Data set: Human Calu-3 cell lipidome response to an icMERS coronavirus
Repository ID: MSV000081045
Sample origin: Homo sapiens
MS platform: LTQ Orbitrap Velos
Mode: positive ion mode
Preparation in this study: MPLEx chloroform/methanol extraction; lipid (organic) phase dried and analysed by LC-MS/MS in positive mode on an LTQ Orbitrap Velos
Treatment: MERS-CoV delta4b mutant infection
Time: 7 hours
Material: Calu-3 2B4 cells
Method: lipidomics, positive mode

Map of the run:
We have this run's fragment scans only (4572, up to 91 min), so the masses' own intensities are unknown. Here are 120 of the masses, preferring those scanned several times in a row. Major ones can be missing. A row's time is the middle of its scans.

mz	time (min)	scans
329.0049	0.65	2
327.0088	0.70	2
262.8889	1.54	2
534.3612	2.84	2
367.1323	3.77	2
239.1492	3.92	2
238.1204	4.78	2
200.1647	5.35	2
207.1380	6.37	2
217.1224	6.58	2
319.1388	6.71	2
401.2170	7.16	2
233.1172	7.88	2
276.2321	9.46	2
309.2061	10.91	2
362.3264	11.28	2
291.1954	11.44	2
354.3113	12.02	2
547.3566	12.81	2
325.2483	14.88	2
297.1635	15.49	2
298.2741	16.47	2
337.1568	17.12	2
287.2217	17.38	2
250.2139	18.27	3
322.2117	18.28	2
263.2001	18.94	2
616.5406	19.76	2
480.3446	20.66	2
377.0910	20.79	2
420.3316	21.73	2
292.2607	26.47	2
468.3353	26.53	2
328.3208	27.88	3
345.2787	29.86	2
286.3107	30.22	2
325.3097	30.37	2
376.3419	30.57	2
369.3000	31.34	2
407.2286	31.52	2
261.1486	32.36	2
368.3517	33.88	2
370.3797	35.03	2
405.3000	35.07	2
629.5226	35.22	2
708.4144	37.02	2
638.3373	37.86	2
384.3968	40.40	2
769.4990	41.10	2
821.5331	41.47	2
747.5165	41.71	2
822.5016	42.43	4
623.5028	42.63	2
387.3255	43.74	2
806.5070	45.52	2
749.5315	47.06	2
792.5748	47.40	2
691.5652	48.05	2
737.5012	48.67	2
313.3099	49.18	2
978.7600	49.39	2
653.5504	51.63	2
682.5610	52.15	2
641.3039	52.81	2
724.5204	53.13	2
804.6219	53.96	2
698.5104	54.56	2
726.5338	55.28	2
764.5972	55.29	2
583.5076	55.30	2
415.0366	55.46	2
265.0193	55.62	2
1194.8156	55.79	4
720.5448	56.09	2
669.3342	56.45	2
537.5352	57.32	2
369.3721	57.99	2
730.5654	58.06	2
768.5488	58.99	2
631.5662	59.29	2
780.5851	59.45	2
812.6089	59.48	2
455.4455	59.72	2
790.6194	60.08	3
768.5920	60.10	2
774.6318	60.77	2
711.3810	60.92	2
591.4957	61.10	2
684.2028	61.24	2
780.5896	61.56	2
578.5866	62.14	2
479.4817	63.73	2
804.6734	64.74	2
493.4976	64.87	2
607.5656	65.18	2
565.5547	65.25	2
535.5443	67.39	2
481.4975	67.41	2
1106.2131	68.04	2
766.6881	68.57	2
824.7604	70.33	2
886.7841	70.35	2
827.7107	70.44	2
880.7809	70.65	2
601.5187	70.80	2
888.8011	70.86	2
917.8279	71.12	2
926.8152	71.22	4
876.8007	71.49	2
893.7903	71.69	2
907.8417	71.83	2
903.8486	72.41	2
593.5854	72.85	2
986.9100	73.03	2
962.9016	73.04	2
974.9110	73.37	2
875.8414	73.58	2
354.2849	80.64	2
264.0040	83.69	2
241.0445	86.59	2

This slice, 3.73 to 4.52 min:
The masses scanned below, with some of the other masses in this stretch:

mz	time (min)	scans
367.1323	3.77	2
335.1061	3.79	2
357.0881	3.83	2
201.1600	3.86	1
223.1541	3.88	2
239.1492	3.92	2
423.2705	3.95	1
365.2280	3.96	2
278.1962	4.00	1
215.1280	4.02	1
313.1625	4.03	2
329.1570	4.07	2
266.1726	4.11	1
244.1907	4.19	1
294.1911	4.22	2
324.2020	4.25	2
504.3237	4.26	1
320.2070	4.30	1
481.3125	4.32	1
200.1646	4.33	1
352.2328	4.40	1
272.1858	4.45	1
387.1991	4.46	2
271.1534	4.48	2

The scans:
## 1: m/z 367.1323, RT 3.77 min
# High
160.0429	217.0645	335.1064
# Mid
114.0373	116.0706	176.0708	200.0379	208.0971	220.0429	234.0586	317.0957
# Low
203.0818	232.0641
Neutral losses: CH4O to 335.1064. Likely COC(=O)C(NC(=O)Cc1ccccc1)C1NC(C(=O)O)C(C)(C)S1 (C17H22N2O5S, [M+H]+).
Chance of each structure for C17H22N2O5S [M+H]+:
COC(=O)C(NC(=O)Cc1ccccc1)C1NC(C(=O)O)C(C)(C)S1 0.72
none of these 0.28

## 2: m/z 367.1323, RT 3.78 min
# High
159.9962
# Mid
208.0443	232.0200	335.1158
Ion formula C17H23N2O5S+; adduct and structure open. A better scan would help confirm this.

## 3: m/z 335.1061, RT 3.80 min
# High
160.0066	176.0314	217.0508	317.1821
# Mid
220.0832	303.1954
Ion formula C16H19N2O4S+; adduct and structure open. A better scan would help confirm this.

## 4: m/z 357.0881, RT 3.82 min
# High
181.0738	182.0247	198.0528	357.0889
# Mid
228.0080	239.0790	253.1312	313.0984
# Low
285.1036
Neutral losses: CO2 to 313.0984. Assigned product ions: 313.0984 C15H18N2NaO2S+, 198.0528 C10H9NNaO2+, 181.0738 C10H10N2Na+. [M+Na]+ of C16H18N2O4S; probably Penicillin G, CC1(C)SC2C(NC(=O)Cc3ccccc3)C(=O)N2C1C(=O)O or a near isomer.

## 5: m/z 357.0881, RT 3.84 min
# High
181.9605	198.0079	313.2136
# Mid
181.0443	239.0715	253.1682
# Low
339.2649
[M+Na]+ of C16H18N2O4S; probably Penicillin G, CC1(C)SC2C(NC(=O)Cc3ccccc3)C(=O)N2C1C(=O)O or a near isomer. Class: Peptidomimetics. A better scan would help confirm this.

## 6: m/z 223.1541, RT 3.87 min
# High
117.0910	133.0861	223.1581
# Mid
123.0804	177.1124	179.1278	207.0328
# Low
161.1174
Tentatively 3,6,9,12-Tetraoxatetradecan-1-ol, CCOCCOCCOCCOCCO (C10H22O5, [M+H]+).
Chance of each structure for C10H22O5 [M+H]+:
3,6,9,12-Tetraoxatetradecan-1-ol, CCOCCOCCOCCOCCO 0.68
none of these 0.32

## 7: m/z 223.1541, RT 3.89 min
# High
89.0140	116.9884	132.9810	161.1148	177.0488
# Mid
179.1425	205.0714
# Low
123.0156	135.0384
Ion formula C10H23O5+; adduct and structure open. A better scan would help confirm this. Some main peaks are unassigned, so the spectrum may be mixed.

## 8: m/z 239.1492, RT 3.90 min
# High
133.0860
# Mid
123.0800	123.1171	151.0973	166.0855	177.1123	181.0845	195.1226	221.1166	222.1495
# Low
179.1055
Fragment formulas: 195.1226 C8H19O5+, 177.1123 C8H17O4+, 151.0973 C6H15O4+, 133.0860 C6H13O3+. Likely pentaethylene glycol, OCCOCCOCCOCCOCCO (C10H22O6, [M+H]+). Class: Organooxygen compounds.
Chance of each structure for C10H22O6 [M+H]+:
pentaethylene glycol, OCCOCCOCCOCCOCCO 0.75
none of these 0.25

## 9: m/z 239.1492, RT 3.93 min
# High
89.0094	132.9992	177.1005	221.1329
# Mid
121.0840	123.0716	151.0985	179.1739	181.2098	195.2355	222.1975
Ion formula C10H23O6+; adduct and structure open. A better scan would help confirm this. Some main peaks are unassigned, so the spectrum may be mixed.

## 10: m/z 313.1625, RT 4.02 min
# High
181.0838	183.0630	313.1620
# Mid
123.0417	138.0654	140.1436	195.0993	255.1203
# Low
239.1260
Assigned product ions: 183.0630 C7H12NaO4+, 181.0838 C8H14NaO3+. C14H26NaO6+; most likely C14H26O6 as [M+Na]+. No structure assigned.

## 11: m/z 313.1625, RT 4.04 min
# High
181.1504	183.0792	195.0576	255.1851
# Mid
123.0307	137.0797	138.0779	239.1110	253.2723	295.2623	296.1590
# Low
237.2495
Ion formula probably C14H26NaO6+. A better scan would help confirm this. Some main peaks are unassigned, so the spectrum may be mixed.

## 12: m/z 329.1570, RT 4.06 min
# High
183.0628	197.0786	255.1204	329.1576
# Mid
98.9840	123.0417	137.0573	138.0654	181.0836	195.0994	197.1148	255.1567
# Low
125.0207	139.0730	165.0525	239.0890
Neutral losses: C2H2O3 to 255.1567, C5H8O4 to 197.1148. Formula candidates: C14H26NaO7+ 0.20.

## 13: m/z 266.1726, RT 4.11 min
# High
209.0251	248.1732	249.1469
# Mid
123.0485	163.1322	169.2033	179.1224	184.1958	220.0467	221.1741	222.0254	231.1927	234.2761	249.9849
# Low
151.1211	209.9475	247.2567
Neutral losses: NH3 to 249.1469. Ion formula probably C13H25NNaO3+. This ion alone may not settle the call. Some main peaks are unassigned, so the spectrum may be mixed.

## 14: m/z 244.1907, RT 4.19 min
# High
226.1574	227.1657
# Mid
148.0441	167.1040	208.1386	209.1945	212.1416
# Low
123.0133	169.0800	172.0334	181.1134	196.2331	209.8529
Ion formula probably C13H26NO3+.

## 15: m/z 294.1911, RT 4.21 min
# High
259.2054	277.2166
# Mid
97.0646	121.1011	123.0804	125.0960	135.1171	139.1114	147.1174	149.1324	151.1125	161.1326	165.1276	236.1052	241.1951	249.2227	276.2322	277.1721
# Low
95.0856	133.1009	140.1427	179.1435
Ion formula probably C13H28NO6+. This ion alone may not settle the call. Some main peaks are unassigned, so the spectrum may be mixed.

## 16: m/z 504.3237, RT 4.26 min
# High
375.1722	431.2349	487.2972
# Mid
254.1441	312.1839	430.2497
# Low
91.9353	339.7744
Neutral losses: NH3 to 487.2972. Assigned ions: 487.2972 C29H44O4P+, 431.2349 C25H36O4P+, 430.2497 C25H37NO3P+, 375.1722 C21H28O4P+. Ion formula probably C29H47NO4P+.
Chance of each structure for C29H43O4P [M+NH4]+:
CC(C)(C)c1cc2c(c(C(C)(C)C)c1)OP(=O)(O)Oc1c(cc(C(C)(C)C)cc1C(C)(C)C)C2 0.47
none of these 0.53

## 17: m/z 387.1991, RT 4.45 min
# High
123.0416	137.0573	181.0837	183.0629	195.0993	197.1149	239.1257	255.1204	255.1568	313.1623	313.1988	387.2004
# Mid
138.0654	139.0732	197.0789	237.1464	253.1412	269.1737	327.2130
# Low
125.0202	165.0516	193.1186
Neutral losses: C2H2O3 to 313.1988, C5H8O4 to 255.1568. Fragment formulas: 255.1204 C11H20NaO5+, 195.0993 C9H16NaO3+, 183.0629 C7H12NaO4+, 181.0837 C8H14NaO3+. C17H32NaO8+; most likely C17H32O8 as [M+Na]+. No structure assigned.

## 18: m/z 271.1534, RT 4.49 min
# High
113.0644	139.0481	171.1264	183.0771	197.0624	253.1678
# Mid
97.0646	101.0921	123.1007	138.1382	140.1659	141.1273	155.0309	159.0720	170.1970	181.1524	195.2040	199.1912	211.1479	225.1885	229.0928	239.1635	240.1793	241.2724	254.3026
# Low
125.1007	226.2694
By mass alone: 141.1273 C9H17O+, 97.0646 C6H9O+.

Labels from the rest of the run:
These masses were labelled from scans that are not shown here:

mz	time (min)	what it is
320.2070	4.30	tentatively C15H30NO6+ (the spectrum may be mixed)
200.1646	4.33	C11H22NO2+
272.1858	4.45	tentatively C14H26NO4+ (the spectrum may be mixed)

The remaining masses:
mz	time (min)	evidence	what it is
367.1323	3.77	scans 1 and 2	likely COC(=O)C(NC(=O)Cc1ccccc1)C1NC(C(=O)O)C(C)(C)S1, C17H22N2O5S [M+H]+
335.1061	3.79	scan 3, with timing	probably [M+H]+ of the molecule that gives 357.0881 (likely Penicillin G or an isomer)
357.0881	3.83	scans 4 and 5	likely Penicillin G or an isomer, C16H18N2O4S [M+Na]+
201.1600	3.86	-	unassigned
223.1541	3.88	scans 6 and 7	tentatively 3,6,9,12-Tetraoxatetradecan-1-ol, C10H22O5 [M+H]+, usually a lab contaminant
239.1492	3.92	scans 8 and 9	likely pentaethylene glycol, C10H22O6 [M+H]+, usually a lab contaminant
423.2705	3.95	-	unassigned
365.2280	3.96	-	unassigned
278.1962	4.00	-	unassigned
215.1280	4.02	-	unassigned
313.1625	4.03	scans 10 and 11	probably C14H26O6 [M+Na]+
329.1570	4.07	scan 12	unassigned
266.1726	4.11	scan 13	tentatively C13H25NNaO3+ (the spectrum may be mixed)
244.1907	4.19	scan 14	tentatively C13H26NO3+
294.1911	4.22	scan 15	tentatively C13H28NO6+ (the spectrum may be mixed)
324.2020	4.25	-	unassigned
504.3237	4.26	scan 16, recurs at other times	tentatively C29H47NO4P+ (perhaps background, or a peak's tail)
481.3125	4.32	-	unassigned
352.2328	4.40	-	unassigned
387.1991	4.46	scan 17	probably C17H32O8 [M+Na]+
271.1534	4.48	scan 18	unassigned

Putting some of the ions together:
- At 3.83 min, 2 masses probably come from one molecule, likely Penicillin G or an isomer (C16H18N2O4S): 357.0881 [M+Na]+ and 335.1061 [M+H]+.